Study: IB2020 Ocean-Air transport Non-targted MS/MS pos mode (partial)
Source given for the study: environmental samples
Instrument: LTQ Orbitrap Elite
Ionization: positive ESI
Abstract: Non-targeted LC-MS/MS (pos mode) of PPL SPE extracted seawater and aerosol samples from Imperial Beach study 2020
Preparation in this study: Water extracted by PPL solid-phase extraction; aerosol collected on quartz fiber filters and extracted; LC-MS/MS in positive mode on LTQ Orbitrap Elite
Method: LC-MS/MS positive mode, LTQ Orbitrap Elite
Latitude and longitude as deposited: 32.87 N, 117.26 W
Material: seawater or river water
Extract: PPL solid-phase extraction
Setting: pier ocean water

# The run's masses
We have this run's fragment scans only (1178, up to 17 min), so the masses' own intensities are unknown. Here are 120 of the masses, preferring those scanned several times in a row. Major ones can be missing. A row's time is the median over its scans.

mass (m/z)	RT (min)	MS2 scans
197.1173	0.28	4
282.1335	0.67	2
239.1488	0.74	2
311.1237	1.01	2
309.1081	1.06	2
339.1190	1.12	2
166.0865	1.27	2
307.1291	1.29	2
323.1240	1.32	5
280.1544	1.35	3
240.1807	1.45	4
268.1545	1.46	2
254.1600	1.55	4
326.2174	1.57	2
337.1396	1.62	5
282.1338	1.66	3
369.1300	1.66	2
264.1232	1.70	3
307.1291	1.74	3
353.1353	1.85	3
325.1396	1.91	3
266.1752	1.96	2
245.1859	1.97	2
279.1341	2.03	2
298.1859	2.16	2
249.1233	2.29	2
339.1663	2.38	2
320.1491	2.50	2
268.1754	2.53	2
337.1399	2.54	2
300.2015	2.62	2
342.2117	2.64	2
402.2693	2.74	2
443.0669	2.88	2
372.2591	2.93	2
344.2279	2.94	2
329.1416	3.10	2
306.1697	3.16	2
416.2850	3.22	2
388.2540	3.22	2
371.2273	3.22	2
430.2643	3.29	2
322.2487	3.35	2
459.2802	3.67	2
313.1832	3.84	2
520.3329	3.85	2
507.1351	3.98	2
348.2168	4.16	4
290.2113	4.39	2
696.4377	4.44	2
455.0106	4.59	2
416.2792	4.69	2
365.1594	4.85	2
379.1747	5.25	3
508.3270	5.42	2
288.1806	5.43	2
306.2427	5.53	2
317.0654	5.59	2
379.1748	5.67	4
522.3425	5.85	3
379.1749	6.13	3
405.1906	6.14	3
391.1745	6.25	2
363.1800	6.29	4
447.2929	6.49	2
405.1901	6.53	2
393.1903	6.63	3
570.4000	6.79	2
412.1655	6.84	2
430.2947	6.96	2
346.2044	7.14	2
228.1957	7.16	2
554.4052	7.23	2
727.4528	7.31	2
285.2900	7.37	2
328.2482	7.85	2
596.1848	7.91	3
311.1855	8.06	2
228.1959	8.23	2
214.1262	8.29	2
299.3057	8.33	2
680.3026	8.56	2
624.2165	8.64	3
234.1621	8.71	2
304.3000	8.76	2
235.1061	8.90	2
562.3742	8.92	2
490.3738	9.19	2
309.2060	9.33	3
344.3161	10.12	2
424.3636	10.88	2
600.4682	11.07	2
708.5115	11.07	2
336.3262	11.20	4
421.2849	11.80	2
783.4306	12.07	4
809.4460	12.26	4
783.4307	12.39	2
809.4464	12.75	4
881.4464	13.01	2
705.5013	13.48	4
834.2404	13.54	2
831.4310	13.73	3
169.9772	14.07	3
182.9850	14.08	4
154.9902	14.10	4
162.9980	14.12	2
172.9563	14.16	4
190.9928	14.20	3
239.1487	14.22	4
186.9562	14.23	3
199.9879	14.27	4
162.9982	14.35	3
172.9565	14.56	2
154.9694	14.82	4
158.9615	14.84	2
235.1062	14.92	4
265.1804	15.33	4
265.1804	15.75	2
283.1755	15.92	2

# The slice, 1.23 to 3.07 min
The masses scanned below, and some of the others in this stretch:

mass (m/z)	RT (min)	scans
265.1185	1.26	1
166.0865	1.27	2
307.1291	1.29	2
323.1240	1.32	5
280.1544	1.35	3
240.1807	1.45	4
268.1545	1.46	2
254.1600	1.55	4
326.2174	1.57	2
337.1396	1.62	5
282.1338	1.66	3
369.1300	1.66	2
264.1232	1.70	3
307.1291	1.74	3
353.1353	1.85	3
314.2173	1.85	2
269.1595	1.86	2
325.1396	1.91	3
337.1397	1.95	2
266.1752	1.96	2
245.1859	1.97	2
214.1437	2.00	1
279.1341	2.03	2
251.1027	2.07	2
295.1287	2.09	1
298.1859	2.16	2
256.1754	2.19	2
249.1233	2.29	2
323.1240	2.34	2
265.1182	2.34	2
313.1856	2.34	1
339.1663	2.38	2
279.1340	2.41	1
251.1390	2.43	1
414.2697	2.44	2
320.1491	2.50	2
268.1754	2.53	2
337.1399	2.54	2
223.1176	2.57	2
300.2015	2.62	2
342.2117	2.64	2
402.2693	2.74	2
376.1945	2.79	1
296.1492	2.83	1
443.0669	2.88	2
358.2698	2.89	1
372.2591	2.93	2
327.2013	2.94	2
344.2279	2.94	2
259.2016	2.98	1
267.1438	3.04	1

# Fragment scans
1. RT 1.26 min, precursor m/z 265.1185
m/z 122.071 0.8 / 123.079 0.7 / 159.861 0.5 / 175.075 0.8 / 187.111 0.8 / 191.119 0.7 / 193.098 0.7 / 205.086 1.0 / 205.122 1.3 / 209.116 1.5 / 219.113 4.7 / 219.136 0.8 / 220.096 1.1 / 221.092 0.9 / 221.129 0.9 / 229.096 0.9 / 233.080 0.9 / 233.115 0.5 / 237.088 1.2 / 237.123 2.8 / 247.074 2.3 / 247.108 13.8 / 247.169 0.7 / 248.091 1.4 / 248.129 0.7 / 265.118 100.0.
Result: The ion is C13H17N2O4+.
Peak formulas, by exact mass:
- 175.075: C11H11O2+ loss of C2H6N2O2
- 205.086: C12H13O3+ loss of CH4N2O
- 209.116: C12H17O3+ loss of CN2O
- 220.096: C12H14NO3+ loss of CH3NO
- 221.092: C11H13N2O3+ loss of C2H4O
- 229.096: C13H13N2O2+ loss of 2 H2O
- 237.123: C12H17N2O3+ loss of CO
- 247.108: C13H15N2O3+ loss of H2O
- 248.091: C13H14NO4+ loss of NH3
- 265.118: C13H17N2O4+ precursor
Chance of each structure for C13H16N2O4 [M+H]+:
- Sanguinolentaquinone, O=C1C=C(NCCCO)c2c(CCO)c[nH]c2C1=O: 18%
- not listed: 82%

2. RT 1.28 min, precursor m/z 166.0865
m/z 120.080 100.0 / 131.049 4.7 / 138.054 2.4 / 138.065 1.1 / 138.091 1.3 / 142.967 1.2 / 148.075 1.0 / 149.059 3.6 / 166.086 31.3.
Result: Best structure, with high confidence: Phenylalanine, NC(Cc1ccccc1)C(=O)O (C9H11NO2, [M+H]+).
Peak formulas, by exact mass:
- 120.080: C8H10N+ phenylalanine immonium
- 131.049: C9H7O+ loss of H2O + NH3
- 166.086: C9H12NO2+ precursor
Chance of each structure for C9H11NO2 [M+H]+:
- Phenylalanine, NC(Cc1ccccc1)C(=O)O: 93%
- not listed: 7%

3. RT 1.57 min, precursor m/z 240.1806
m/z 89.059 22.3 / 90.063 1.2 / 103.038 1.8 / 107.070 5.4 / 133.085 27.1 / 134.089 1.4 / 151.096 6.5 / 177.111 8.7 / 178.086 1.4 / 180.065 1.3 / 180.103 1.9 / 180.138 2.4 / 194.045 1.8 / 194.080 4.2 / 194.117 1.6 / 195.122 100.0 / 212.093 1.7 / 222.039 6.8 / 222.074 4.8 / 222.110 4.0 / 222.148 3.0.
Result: C10H26NO5+; most likely C10H22O5 as [M+NH4]+. No structure assigned.
Peak formulas, by exact mass:
- 89.059: C4H9O2+
- 107.070: C4H11O3+
- 151.096: C6H15O4+ loss of C4H11NO
- 177.111: C8H17O4+
- 195.122: C8H19O5+ loss of C2H7N
Chance of each structure for C10H22O5 [M+NH4]+:
- 3,6,9,12-Tetraoxatetradecan-1-ol, CCOCCOCCOCCOCCO: 43%
- not listed: 57%

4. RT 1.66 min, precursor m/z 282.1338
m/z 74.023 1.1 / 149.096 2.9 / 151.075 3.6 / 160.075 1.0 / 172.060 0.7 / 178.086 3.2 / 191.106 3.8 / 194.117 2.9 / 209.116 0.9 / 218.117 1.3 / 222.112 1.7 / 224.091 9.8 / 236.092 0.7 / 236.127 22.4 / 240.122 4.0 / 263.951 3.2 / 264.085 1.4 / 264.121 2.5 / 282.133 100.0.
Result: C14H20NO5+; most likely C14H19NO5 as [M+H]+. No structure assigned. Likely class: Carboxylic acids and derivatives.
Peak formulas, by exact mass:
- 74.023: C2H4NO2+
- 149.096: C10H13O+
- 151.075: C9H11O2+
- 160.075: C10H10NO+
- 178.086: C10H12NO2+
- 191.106: C12H15O2+ loss of C2H5NO3
- 194.117: C11H16NO2+ loss of C3H4O3
- 218.117: C13H16NO2+ loss of CH2O2 + H2O
- 222.112: C12H16NO3+ loss of C2H4O2
- 224.091: C11H14NO4+ loss of C3H6O
- 236.127: C13H18NO3+ loss of CH2O2
- 240.122: C12H18NO4+ loss of C2H2O
- 264.121: C14H18NO4+ loss of H2O
- 282.133: C14H20NO5+ precursor

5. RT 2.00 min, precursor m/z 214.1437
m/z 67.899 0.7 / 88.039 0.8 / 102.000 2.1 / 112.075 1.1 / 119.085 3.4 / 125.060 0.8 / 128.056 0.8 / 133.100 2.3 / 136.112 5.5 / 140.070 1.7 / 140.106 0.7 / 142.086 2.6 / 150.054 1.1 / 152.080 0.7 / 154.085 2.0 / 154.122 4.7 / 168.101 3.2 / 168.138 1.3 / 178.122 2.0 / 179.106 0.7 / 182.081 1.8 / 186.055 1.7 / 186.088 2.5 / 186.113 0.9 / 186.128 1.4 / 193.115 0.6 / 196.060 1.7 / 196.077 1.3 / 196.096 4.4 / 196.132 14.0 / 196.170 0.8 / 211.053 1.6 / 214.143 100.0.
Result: C11H20NO3+; most likely C11H19NO3 as [M+H]+. No structure assigned.
Peak formulas, by exact mass:
- 88.039: C3H6NO2+
- 112.075: C6H10NO+
- 119.085: C9H11+
- 125.060: C7H9O2+ loss of C4H11NO
- 133.100: C10H13+
- 136.112: C9H14N+ loss of C2H6O3
- 140.070: C7H10NO2+ loss of C4H10O
- 140.106: C8H14NO+ loss of C3H6O2
- 142.086: C7H12NO2+ loss of C4H8O
- 154.085: C8H12NO2+ loss of C3H8O
- 154.122: C9H16NO+ loss of C2H4O2
- 168.101: C9H14NO2+ loss of C2H6O
- 168.138: C10H18NO+ loss of CH2O2
- 178.122: C11H16NO+ loss of 2 H2O
- 179.106: C11H15O2+ loss of H2O + NH3
- 196.132: C11H18NO2+ loss of H2O
- 214.143: C11H20NO3+ precursor

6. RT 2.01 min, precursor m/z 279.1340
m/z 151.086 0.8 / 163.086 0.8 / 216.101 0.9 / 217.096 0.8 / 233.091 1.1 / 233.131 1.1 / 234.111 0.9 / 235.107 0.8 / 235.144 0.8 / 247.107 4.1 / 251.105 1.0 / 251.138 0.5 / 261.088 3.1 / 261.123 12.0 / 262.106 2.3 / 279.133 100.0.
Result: The ion is C14H19N2O4+.
Peak formulas, by exact mass:
- 151.086: C8H11N2O+
- 163.086: C9H11N2O+
- 216.101: C13H14NO2+ loss of CH5NO2
- 217.096: C12H13N2O2+ loss of C2H6O2
- 233.091: C12H13N2O3+ loss of C2H6O
- 234.111: C13H16NO3+ loss of CH3NO
- 235.107: C12H15N2O3+ loss of C2H4O
- 235.144: C13H19N2O2+ loss of CO2
- 247.107: C13H15N2O3+ loss of CH4O
- 251.138: C13H19N2O3+ loss of CO
- 261.123: C14H17N2O3+ loss of H2O
- 262.106: C14H16NO4+ loss of NH3
- 279.133: C14H19N2O4+ precursor

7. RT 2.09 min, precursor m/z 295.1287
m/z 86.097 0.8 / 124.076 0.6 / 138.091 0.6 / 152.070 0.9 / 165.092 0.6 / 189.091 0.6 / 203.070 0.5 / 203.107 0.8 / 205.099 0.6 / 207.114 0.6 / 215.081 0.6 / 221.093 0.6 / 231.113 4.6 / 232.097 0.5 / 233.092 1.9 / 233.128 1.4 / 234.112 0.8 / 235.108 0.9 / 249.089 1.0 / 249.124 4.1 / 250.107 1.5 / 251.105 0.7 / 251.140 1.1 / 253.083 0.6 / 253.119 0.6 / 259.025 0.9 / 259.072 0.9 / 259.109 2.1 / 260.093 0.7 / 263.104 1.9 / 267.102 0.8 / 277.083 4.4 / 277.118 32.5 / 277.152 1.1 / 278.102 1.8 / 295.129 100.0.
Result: The ion is C14H19N2O5+.
Peak formulas, by exact mass:
- 233.128: C13H17N2O2+ loss of CH2O3
- 250.107: C13H16NO4+ loss of CH3NO
- 277.118: C14H17N2O4+ loss of H2O
- 278.102: C14H16NO5+ loss of NH3
- 295.129: C14H19N2O5+ precursor

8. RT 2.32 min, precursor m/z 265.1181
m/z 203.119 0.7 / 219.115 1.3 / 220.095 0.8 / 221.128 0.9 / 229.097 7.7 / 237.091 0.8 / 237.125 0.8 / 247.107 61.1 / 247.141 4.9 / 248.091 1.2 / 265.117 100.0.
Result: C13H17N2O4+; most likely C13H16N2O4 as [M+H]+. No structure assigned.
Peak formulas, by exact mass:
- 229.097: C13H13N2O2+ loss of 2 H2O
- 247.107: C13H15N2O3+ loss of H2O
- 265.117: C13H17N2O4+ precursor

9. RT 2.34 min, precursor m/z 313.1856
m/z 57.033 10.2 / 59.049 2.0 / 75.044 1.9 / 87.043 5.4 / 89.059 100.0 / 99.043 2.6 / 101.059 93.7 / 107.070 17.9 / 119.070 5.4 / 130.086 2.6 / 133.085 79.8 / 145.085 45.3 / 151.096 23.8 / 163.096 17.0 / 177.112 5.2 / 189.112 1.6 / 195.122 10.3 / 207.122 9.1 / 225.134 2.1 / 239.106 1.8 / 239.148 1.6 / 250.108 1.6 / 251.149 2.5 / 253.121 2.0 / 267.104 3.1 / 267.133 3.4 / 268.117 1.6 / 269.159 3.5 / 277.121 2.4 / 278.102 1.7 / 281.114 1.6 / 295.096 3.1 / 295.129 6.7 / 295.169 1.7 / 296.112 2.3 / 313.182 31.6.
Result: C13H29O8+; most likely C13H28O8 as [M+H]+. No structure assigned. Likely class: Glycerolipids.
Peak formulas, by exact mass:
- 57.033: C3H5O+
- 87.043: C4H7O2+
- 89.059: C4H9O2+
- 101.059: C5H9O2+
- 107.070: C4H11O3+
- 119.070: C5H11O3+
- 133.085: C6H13O3+
- 145.085: C7H13O3+
- 151.096: C6H15O4+
- 163.096: C7H15O4+
- 177.112: C8H17O4+
- 195.122: C8H19O5+
- 207.122: C9H19O5+
- 313.182: C13H29O8+ precursor
Chance of each structure for C13H28O8 [M+H]+:
- OCCOCCOCCOCC(O)COCCOCCO (in silico): 13%
- OCCOCCOCCOCC(CO)OCCOCCO: 8%
- OCCOCCOCC(COCCO)OCCOCCO: 4%
- pentaerythritol ethoxylate (3/4 EO/OH), OCCOCC(COCCO)(COCCO)COCCO: 3%
- not listed: 72%

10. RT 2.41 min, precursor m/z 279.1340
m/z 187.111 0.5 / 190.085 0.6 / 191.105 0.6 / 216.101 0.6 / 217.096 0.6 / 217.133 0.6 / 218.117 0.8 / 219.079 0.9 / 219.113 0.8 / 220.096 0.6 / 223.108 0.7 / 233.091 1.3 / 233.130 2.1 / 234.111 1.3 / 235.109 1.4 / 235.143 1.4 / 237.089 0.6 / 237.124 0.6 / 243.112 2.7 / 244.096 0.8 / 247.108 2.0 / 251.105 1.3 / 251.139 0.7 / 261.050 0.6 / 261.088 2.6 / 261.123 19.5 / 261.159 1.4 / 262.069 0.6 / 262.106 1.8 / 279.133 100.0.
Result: The ion is C14H19N2O4+.
Peak formulas, by exact mass:
- 219.113: C12H15N2O2+ loss of C2H4O2
- 233.091: C12H13N2O3+ loss of C2H6O
- 234.111: C13H16NO3+ loss of CH3NO
- 235.143: C13H19N2O2+ loss of CO2
- 243.112: C14H15N2O2+ loss of 2 H2O
- 244.096: C14H14NO3+ loss of H2O + NH3
- 261.123: C14H17N2O3+ loss of H2O
- 262.106: C14H16NO4+ loss of NH3
- 279.133: C14H19N2O4+ precursor

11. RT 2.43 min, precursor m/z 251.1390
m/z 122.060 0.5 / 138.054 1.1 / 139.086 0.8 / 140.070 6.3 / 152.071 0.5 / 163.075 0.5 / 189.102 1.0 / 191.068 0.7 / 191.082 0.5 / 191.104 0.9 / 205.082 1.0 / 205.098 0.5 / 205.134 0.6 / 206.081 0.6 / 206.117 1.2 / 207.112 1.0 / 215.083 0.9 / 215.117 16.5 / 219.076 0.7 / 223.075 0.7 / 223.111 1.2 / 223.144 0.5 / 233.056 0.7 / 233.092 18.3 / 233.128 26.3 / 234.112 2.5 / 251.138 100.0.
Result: The ion is C13H19N2O3+.
Peak formulas, by exact mass:
- 138.054: C7H8NO2+
- 140.070: C7H10NO2+
- 206.117: C12H16NO2+ loss of CH3NO
- 215.117: C13H15N2O+ loss of 2 H2O
- 233.128: C13H17N2O2+ loss of H2O
- 234.112: C13H16NO3+ loss of NH3
- 251.138: C13H19N2O3+ precursor

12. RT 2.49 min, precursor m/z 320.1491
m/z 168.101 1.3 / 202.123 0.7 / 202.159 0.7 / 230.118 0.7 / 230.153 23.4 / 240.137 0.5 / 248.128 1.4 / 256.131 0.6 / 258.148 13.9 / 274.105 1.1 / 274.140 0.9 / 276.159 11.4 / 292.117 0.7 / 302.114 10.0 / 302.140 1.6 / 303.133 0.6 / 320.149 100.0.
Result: The ion is C17H22NO5+.
Peak formulas, by exact mass:
- 168.101: C9H14NO2+
- 230.153: C15H20NO+ loss of C2H2O4
- 248.128: C14H18NO3+ loss of C3H4O2
- 258.148: C16H20NO2+ loss of CH2O3
- 276.159: C16H22NO3+ loss of CO2
- 302.114: C17H18O5+•
- 320.149: C17H22NO5+ precursor

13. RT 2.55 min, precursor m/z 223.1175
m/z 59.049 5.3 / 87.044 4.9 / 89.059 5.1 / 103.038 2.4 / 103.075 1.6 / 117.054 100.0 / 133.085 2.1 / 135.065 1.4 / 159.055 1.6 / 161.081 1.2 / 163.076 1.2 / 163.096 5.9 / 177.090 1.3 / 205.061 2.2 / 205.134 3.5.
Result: The ion is C9H19O6+.
Peak formulas, by exact mass:
- 59.049: C3H7O+
- 87.044: C4H7O2+
- 89.059: C4H9O2+
- 117.054: C5H9O3+
- 163.096: C7H15O4+ loss of C2H4O2

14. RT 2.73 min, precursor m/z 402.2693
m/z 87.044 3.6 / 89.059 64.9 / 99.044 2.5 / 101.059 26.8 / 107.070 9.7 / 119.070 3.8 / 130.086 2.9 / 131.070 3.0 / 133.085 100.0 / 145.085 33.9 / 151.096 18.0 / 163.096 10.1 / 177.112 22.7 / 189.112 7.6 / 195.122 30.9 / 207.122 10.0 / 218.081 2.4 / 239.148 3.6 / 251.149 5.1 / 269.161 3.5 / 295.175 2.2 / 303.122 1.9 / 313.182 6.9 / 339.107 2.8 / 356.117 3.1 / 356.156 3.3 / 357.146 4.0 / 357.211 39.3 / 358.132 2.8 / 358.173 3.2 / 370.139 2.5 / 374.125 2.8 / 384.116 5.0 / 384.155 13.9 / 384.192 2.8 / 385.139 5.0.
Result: C17H40NO9+; most likely C17H36O9 as [M+NH4]+. No structure assigned.
Peak formulas, by exact mass:
- 89.059: C4H9O2+
- 101.059: C5H9O2+
- 107.070: C4H11O3+
- 133.085: C6H13O3+
- 145.085: C7H13O3+
- 151.096: C6H15O4+
- 163.096: C7H15O4+
- 177.112: C8H17O4+
- 189.112: C9H17O4+
- 195.122: C8H19O5+
- 207.122: C9H19O5+
- 357.211: C15H33O9+ loss of C2H7N

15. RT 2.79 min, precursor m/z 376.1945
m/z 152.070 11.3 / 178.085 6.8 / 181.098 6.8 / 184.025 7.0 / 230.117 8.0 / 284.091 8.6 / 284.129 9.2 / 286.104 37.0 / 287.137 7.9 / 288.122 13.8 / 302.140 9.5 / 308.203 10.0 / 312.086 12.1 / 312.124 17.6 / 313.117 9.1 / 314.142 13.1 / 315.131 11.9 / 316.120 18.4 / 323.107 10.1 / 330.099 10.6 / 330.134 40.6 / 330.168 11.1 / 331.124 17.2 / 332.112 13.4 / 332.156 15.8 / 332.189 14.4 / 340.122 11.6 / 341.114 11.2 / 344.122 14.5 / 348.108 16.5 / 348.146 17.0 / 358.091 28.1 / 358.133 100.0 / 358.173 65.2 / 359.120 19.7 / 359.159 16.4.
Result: Low-mass fragments fit 152.070 C8H10NO2+.

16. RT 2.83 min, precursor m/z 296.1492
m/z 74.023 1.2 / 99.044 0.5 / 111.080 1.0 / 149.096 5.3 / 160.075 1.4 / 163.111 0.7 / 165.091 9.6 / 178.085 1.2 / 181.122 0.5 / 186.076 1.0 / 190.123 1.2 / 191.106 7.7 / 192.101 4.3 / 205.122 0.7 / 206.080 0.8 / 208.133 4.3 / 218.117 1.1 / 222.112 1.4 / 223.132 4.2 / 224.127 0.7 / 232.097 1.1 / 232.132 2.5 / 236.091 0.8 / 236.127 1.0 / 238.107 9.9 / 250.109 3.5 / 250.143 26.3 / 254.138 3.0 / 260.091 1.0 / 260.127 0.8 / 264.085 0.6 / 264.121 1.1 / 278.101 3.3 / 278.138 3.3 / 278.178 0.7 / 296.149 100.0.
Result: C15H22NO5+; most likely C15H21NO5 as [M+H]+. No structure assigned.
Peak formulas, by exact mass:
- 74.023: C2H4NO2+
- 149.096: C10H13O+
- 160.075: C10H10NO+
- 165.091: C10H13O2+
- 178.085: C10H12NO2+
- 190.123: C12H16NO+
- 191.106: C12H15O2+
- 192.101: C11H14NO2+
- 208.133: C12H18NO2+ loss of C3H4O3
- 218.117: C13H16NO2+ loss of C2H6O3
- 222.112: C12H16NO3+ loss of C3H6O2
- 223.132: C13H19O3+ loss of C2H3NO2
- 232.132: C14H18NO2+ loss of CH2O2 + H2O
- 238.107: C12H16NO4+ loss of C3H6O
- 250.143: C14H20NO3+ loss of CH2O2
- 254.138: C13H20NO4+ loss of C2H2O
- 264.121: C14H18NO4+ loss of CH4O
- 278.138: C15H20NO4+ loss of H2O
- 296.149: C15H22NO5+ precursor

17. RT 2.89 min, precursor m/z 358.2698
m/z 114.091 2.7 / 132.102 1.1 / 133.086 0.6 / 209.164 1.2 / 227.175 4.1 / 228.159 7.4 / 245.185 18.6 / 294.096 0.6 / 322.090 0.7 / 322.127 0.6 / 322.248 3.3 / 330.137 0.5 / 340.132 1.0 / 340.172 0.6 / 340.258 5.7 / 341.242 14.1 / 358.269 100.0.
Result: [M+H]+ of C18H35N3O4, probably 6-[6-(6-aminohexanoylamino)hexanoylamino]hexanoic acid, NCCCCCC(=O)NCCCCCC(=O)NCCCCCC(=O)O.
Peak formulas, by exact mass:
- 114.091: C6H12NO+ (*C(=O)CCCCCN)
- 132.102: C6H14NO2+ (*NCCCCCC(=O)O)
- 209.164: C12H21N2O+
- 227.175: C12H23N2O2+ (*C(=O)CCCCCNC(=O)CCCCCN)
- 228.159: C12H22NO3+ (*CCCCCC(=O)NCCCCCC(=O)O)
- 245.185: C12H25N2O3+ (*NCCCCCC(=O)NCCCCCC(=O)O)
- 322.248: C18H32N3O2+ loss of 2 H2O
- 340.258: C18H34N3O3+ loss of H2O
- 341.242: C18H33N2O4+ loss of NH3
- 358.269: C18H36N3O4+ precursor
Chance of each structure for C18H35N3O4 [M+H]+:
- 6-[6-(6-aminohexanoylamino)hexanoylamino]hexanoic acid, NCCCCCC(=O)NCCCCCC(=O)NCCCCCC(=O)O: 78%
- not listed: 22%

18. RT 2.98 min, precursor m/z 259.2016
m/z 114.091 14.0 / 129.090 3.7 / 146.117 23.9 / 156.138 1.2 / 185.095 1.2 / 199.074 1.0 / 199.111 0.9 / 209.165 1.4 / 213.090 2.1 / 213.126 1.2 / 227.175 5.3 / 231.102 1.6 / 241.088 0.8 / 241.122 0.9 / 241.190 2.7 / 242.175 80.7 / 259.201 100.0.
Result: C13H27N2O3+; most likely C13H26N2O3 as [M+H]+. No structure assigned. Likely class: Fatty Acyls.
Peak formulas, by exact mass:
- 114.091: C6H12NO+
- 129.090: C7H13O2+
- 146.117: C7H16NO2+
- 227.175: C12H23N2O2+ loss of CH4O
- 242.175: C13H24NO3+ loss of NH3
- 259.201: C13H27N2O3+ precursor
Chance of each structure for C13H26N2O3 [M+H]+:
- methyl 6-(6-aminohexanoylamino)hexanoate, COC(=O)CCCCCNC(=O)CCCCCN (in silico): 21%
- not listed: 79%

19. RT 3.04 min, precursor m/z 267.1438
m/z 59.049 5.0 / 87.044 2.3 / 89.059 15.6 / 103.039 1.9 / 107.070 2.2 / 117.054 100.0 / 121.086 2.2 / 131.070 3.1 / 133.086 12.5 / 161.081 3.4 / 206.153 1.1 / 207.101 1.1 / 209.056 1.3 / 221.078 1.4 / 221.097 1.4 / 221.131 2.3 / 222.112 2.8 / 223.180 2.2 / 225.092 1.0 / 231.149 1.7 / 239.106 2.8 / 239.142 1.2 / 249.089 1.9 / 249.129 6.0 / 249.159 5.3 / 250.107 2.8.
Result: The ion is C11H23O7+.
Peak formulas, by exact mass:
- 59.049: C3H7O+
- 89.059: C4H9O2+
- 117.054: C5H9O3+
- 133.086: C6H13O3+

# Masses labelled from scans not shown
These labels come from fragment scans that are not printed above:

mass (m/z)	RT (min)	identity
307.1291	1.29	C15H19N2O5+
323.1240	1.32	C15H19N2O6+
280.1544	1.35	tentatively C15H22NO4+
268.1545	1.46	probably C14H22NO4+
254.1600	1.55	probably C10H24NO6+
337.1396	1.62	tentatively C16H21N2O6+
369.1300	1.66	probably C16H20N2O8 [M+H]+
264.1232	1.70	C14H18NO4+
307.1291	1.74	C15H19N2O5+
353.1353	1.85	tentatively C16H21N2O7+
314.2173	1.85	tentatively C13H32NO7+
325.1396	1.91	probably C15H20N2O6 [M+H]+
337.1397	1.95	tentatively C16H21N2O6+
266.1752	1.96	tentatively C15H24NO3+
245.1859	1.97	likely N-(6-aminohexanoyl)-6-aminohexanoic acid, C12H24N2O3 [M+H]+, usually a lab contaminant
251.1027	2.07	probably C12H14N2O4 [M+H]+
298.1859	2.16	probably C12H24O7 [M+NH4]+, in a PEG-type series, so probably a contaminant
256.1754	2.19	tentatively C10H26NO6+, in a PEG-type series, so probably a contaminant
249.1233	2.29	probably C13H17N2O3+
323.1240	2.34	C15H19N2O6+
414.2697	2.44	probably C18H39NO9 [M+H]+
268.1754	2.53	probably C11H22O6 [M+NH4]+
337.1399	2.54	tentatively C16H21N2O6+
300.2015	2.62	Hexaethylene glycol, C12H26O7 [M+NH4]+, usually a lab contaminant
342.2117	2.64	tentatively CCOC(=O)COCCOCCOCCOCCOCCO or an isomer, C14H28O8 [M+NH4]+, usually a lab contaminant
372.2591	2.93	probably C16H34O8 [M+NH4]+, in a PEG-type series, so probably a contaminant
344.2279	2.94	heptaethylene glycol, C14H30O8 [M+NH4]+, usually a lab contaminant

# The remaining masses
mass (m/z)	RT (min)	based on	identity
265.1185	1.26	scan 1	C13H17N2O4+
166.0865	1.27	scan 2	Phenylalanine, C9H11NO2 [M+H]+
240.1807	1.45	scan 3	probably C10H22O5 [M+NH4]+
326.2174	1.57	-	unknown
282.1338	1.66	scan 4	probably C14H19NO5 [M+H]+
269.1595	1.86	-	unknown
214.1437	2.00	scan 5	probably C11H19NO3 [M+H]+
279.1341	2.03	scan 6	C14H19N2O4+
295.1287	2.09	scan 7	C14H19N2O5+
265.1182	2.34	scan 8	probably C13H16N2O4 [M+H]+
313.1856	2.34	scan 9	probably C13H28O8 [M+H]+
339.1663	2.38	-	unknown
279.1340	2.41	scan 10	C14H19N2O4+
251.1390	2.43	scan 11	C13H19N2O3+
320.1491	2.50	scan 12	C17H22NO5+
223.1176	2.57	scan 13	C9H19O6+
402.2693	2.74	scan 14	probably C17H36O9 [M+NH4]+
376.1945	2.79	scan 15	unknown
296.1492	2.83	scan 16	probably C15H21NO5 [M+H]+
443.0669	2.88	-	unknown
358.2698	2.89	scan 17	likely 6-[6-(6-aminohexanoylamino)hexanoylamino]hexanoic acid, C18H35N3O4 [M+H]+, usually a lab contaminant
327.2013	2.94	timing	probably [M+H]+ of the molecule that gives 344.2279 (heptaethylene glycol), usually a lab contaminant
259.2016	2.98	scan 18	probably C13H26N2O3 [M+H]+
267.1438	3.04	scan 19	C11H23O7+

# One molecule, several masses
- At 2.94 min, 2 masses probably come from one molecule, heptaethylene glycol (C14H30O8), usually a lab contaminant: 344.2279 [M+NH4]+ and 327.2013 [M+H]+.